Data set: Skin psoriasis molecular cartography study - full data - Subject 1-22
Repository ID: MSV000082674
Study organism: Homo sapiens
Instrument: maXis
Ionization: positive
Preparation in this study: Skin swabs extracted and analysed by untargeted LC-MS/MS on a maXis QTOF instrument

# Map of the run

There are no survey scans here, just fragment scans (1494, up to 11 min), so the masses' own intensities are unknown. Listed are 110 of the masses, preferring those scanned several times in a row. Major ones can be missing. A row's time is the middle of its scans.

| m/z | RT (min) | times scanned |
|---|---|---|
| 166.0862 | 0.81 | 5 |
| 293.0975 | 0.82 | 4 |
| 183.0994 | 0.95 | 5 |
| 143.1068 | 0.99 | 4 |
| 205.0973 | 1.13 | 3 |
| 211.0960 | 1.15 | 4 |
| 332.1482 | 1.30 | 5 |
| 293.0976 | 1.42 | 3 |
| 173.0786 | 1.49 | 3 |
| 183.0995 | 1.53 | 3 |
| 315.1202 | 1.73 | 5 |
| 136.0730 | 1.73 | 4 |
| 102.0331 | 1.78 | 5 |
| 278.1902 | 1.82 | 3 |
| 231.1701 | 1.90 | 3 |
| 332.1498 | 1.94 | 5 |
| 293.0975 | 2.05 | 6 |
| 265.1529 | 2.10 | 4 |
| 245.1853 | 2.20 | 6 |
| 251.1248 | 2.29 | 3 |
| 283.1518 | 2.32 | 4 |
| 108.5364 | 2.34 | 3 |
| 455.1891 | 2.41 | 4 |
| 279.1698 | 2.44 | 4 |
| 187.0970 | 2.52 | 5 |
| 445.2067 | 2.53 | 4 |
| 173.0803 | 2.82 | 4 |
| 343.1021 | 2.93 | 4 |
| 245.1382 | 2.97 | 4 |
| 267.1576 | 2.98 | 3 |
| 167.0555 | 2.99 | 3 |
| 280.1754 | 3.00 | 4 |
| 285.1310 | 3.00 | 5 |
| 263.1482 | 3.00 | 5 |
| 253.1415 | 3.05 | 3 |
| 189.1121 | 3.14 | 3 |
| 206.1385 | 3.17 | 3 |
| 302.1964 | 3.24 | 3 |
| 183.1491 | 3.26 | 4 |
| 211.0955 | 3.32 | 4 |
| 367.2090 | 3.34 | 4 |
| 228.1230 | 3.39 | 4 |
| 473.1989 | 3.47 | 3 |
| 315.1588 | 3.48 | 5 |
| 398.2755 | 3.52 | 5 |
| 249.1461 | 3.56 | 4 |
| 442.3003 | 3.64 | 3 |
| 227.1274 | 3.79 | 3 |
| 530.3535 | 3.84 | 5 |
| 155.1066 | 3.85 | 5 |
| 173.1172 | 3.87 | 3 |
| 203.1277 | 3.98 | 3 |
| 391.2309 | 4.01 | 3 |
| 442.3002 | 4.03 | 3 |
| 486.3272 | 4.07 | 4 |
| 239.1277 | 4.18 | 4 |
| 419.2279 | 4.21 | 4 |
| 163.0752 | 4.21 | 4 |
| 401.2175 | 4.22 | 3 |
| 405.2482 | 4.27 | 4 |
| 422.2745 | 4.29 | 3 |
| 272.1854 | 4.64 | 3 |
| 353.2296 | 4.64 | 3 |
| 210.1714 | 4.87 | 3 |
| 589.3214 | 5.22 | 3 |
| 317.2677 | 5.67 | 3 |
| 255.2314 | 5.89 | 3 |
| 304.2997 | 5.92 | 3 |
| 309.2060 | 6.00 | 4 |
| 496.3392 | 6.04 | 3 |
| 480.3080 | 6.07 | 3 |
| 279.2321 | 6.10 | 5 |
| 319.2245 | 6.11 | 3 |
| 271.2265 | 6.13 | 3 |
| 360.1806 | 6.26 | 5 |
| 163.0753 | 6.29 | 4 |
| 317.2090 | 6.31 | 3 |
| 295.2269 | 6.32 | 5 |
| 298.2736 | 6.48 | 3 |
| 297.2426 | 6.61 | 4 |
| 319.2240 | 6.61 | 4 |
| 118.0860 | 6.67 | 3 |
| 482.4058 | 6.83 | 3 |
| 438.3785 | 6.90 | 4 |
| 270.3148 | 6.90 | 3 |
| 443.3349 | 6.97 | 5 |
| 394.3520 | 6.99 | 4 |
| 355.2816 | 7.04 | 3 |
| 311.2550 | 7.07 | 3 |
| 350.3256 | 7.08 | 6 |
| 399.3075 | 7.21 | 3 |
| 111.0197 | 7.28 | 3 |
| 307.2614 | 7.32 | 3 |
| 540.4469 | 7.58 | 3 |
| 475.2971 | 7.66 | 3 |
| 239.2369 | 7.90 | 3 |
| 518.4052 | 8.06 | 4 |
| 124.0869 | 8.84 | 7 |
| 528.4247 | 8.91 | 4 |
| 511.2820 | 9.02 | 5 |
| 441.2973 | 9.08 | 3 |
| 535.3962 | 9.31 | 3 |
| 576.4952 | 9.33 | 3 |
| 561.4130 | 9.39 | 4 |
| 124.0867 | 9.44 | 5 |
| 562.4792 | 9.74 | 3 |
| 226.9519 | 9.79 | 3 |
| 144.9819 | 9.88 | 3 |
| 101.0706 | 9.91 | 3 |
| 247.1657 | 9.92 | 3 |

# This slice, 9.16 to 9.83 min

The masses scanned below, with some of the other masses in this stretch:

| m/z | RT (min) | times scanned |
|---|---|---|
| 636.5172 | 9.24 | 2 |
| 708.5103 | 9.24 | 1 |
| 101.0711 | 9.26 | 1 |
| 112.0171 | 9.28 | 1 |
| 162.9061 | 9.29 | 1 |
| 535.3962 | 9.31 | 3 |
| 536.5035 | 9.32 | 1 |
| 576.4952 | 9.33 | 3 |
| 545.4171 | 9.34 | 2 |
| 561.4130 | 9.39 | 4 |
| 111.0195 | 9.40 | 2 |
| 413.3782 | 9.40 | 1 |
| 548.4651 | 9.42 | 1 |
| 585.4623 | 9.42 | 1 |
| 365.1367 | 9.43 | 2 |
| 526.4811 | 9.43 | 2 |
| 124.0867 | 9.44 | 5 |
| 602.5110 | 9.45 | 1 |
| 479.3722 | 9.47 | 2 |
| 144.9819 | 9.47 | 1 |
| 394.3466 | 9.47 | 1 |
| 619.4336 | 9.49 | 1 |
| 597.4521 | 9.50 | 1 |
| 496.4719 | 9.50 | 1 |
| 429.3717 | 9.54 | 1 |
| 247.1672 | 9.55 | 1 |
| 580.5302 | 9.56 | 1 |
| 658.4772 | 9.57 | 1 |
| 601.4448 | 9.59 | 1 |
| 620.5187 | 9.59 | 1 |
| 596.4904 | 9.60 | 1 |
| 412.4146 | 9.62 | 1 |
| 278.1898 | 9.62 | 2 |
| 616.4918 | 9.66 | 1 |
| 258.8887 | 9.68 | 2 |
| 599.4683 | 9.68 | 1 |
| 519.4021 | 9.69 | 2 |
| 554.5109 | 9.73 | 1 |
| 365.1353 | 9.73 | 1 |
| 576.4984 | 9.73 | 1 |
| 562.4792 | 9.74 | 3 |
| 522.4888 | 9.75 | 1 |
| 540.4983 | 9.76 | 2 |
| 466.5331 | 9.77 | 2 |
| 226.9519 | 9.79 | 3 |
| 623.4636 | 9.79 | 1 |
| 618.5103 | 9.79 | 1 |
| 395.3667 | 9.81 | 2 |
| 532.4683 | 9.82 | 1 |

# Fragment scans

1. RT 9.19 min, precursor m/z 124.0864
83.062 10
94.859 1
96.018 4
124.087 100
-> The ion is C6H10N3+. Possibly formed in the source.

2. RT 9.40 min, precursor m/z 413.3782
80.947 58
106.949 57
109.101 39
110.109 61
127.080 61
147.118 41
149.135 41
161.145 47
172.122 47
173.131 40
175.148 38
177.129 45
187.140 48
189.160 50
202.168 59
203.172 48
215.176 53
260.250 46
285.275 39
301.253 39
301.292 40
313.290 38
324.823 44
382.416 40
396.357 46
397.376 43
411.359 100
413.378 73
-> Best ion formula, uncertain: C29H49O+. Much of the strong signal is not assigned to this ion.

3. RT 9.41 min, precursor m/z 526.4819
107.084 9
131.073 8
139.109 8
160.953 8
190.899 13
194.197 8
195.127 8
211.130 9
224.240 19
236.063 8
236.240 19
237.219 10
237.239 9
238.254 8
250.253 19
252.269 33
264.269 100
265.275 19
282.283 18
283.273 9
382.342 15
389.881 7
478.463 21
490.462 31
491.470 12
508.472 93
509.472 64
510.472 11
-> The ion is C32H64NO4+. Likely class: Sphingolipids.
Fragment ions:
- m/z 238.254 C16H32N+
- m/z 250.253 C17H32N+
- m/z 252.269 C17H34N+
- m/z 264.269 C18H34N+
- m/z 478.463 C31H60NO2+ loss of CH4O2
- m/z 490.462 C32H60NO2+ loss of 2 H2O
- m/z 508.472 C32H62NO3+ loss of H2O

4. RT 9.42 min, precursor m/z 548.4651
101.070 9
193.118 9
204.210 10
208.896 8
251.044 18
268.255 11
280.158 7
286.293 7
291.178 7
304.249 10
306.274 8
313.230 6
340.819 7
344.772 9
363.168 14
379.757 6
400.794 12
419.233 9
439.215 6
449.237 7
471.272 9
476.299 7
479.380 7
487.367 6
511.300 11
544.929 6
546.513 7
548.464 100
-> The ion is C32H63NNaO4+. Another ion of the same compound would help confirm this.

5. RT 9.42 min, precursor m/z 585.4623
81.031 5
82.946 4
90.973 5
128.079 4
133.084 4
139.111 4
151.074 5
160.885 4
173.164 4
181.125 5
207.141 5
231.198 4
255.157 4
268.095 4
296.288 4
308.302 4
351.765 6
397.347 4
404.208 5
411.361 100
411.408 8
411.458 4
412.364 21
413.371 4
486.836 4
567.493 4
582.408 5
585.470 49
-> Best ion formula, uncertain: C36H61N2O4+.
Fragment ions:
- m/z 139.111 C9H15O+
- m/z 151.074 C9H11O2+
- m/z 268.095 C16H14NO3+
- m/z 411.361 C29H47O+

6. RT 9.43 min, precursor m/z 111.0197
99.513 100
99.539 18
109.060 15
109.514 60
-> Best ion formula, uncertain: C2H8O3P+. A better scan would help confirm this. Much of the strong signal is not assigned to this ion.

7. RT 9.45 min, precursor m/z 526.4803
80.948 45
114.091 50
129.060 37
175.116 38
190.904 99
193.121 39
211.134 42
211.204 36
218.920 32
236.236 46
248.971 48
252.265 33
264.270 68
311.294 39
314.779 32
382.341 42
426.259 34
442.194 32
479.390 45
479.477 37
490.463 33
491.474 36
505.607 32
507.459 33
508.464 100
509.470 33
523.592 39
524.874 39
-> The ion is C32H64NO4+. A better scan would help confirm this. Much of the strong signal is not assigned to this ion.

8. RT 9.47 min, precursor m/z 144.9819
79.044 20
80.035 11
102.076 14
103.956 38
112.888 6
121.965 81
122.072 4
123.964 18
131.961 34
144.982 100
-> Likely inorganic or metal-containing ion.

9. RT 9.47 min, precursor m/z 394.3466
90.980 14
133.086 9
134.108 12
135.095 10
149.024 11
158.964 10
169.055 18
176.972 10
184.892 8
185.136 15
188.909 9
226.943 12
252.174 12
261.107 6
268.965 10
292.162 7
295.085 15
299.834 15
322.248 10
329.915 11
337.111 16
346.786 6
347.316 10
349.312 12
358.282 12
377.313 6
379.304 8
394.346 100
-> Best ion formula, uncertain: C28H44N+. A better scan would help confirm this. Much of the strong signal is not assigned to this ion.

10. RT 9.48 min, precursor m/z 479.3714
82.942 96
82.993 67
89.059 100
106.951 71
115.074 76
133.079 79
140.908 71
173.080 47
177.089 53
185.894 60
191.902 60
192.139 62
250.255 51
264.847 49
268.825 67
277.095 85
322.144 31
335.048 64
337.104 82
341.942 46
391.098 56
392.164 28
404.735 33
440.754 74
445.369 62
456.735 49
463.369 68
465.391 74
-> Best ion formula, uncertain: C29H51O5+. Much of the strong signal is not assigned to this ion.

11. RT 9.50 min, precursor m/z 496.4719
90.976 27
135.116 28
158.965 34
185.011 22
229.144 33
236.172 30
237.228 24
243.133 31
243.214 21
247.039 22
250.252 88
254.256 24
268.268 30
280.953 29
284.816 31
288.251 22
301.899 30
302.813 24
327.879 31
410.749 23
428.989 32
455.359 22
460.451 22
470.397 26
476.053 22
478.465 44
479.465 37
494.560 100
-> Best ion formula, uncertain: C31H62NO3+. Much of the strong signal is not assigned to this ion.

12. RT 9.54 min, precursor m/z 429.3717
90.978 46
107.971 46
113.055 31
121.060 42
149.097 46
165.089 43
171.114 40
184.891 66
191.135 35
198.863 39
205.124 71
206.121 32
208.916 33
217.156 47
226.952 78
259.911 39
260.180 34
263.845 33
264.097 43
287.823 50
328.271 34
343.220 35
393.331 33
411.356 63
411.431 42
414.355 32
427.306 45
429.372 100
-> Best ion formula, uncertain: C29H49O2+. Much of the strong signal is not assigned to this ion.

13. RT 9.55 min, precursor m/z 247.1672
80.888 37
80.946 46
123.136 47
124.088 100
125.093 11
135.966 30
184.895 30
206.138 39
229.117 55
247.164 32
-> Best ion formula, uncertain: C12H19N6+. A better scan would help confirm this.

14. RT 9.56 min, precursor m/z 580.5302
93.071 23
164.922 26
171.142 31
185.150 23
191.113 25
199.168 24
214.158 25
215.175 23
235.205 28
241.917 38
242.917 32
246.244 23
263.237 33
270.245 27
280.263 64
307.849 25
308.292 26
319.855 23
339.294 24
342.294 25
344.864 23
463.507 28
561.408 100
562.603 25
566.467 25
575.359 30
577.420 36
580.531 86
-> Best ion formula, uncertain: C36H70NO4+. Much of the strong signal is not assigned to this ion.

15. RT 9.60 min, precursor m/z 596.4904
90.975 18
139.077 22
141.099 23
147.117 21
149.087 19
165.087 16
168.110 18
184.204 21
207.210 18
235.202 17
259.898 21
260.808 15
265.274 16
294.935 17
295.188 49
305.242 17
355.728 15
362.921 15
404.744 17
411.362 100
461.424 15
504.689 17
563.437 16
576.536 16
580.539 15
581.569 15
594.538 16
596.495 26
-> By mass alone: 147.117 C11H15+.

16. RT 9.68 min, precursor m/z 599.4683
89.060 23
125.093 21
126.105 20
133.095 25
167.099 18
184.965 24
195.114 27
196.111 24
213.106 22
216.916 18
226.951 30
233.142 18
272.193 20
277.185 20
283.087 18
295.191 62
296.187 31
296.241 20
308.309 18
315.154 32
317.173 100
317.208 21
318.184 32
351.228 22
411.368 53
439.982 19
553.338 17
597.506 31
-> Best ion formula, uncertain: C38H63O5+. A better scan would help confirm this. Much of the strong signal is not assigned to this ion.

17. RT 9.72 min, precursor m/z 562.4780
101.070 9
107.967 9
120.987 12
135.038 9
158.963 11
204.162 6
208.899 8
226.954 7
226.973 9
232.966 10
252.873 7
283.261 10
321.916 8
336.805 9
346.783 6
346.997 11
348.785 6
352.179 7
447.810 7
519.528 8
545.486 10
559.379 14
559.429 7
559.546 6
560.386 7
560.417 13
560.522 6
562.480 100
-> The ion is C33H65NNaO4+. Another ion of the same compound would help confirm this.

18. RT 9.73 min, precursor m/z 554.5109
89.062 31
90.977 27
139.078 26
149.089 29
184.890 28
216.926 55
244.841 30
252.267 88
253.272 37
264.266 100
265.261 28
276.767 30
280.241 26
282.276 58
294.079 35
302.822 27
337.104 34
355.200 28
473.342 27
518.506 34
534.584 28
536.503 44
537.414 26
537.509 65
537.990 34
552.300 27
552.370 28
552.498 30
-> Best ion formula, uncertain: C34H68NO4+. A better scan would help confirm this. Much of the strong signal is not assigned to this ion.

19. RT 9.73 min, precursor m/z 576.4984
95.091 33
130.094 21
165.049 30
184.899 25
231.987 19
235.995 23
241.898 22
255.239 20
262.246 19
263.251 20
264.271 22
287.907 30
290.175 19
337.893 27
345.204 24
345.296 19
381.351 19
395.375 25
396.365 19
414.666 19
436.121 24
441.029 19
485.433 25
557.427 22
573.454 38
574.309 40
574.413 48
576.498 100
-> Best ion formula, uncertain: C34H67NNaO4+. Another ion of the same compound would help confirm this. Much of the strong signal is not assigned to this ion.

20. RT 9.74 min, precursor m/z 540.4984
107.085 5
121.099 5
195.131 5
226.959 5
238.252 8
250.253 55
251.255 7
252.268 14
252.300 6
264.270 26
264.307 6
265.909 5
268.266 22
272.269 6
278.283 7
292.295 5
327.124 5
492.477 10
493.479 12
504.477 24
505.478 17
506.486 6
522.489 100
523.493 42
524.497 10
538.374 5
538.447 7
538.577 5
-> The ion is C33H66NO4+.
Fragment ions:
- m/z 107.085 C8H11+
- m/z 238.252 C16H32N+
- m/z 250.253 C17H32N+
- m/z 252.268 C17H34N+
- m/z 264.270 C18H34N+
- m/z 278.283 C19H36N+
- m/z 492.477 C32H62NO2+ loss of CH4O2
- m/z 504.477 C33H62NO2+ loss of 2 H2O
- m/z 522.489 C33H64NO3+ loss of H2O

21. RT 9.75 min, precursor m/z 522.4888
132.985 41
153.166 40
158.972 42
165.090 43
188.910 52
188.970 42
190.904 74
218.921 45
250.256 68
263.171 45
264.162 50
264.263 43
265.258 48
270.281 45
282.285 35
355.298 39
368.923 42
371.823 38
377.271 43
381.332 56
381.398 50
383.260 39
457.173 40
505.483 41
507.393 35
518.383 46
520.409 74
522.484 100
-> The ion is C33H64NO3+. Another ion of the same compound would help confirm this. Much of the strong signal is not assigned to this ion.

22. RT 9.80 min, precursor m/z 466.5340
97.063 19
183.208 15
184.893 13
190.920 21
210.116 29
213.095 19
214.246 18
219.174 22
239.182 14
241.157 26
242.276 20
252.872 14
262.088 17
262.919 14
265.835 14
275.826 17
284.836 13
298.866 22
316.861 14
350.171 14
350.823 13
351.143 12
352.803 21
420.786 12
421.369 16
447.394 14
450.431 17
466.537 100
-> Best ion formula, uncertain: C32H68N+. Much of the strong signal is not assigned to this ion.

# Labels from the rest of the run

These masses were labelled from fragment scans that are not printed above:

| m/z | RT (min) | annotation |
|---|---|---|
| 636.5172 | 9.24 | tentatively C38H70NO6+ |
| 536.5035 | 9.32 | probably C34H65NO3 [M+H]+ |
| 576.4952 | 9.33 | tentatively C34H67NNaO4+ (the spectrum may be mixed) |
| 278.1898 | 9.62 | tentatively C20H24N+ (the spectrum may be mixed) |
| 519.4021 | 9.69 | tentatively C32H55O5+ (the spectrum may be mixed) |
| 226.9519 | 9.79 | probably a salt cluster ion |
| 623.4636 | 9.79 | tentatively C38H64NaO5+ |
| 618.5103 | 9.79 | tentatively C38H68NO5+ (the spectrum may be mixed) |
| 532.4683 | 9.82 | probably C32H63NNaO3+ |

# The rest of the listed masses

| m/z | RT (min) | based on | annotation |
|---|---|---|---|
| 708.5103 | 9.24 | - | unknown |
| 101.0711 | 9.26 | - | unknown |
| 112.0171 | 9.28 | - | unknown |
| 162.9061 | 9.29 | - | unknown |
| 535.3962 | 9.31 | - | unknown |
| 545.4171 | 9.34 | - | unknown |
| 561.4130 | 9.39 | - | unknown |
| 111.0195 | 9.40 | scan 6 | tentatively C2H8O3P+ (the spectrum may be mixed) |
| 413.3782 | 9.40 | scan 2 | tentatively C29H49O+ (the spectrum may be mixed) |
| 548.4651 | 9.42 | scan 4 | probably C32H63NNaO4+ |
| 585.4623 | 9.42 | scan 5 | tentatively C36H61N2O4+ |
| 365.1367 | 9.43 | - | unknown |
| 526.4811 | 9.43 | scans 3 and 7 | C32H64NO4+ |
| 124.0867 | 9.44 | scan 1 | probably C6H10N3+ |
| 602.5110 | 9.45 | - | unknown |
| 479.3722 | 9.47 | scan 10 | tentatively C29H51O5+ (the spectrum may be mixed) |
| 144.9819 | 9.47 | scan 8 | probably an inorganic or metal-containing ion |
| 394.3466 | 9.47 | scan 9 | tentatively C28H44N+ (the spectrum may be mixed) |
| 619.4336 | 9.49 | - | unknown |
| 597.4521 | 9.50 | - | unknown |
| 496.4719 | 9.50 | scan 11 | tentatively C31H62NO3+ (the spectrum may be mixed) |
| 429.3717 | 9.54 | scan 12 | tentatively C29H49O2+ (the spectrum may be mixed) |
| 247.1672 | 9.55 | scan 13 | tentatively C12H19N6+ |
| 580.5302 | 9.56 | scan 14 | tentatively C36H70NO4+ (the spectrum may be mixed) |
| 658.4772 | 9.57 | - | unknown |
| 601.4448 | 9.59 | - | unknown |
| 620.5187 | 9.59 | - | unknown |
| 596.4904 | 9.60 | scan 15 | unknown |
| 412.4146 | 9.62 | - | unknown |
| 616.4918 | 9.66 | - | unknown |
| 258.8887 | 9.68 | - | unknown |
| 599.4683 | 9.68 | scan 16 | tentatively C38H63O5+ (the spectrum may be mixed) |
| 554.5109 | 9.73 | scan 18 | tentatively C34H68NO4+ (the spectrum may be mixed) |
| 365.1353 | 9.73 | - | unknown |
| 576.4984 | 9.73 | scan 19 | tentatively C34H67NNaO4+ (the spectrum may be mixed) |
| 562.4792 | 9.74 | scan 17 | probably C33H65NNaO4+ |
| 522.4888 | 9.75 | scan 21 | probably C33H64NO3+ (the spectrum may be mixed) |
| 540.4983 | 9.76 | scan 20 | C33H66NO4+ |
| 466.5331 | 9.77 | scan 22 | tentatively C32H68N+ (the spectrum may be mixed) |
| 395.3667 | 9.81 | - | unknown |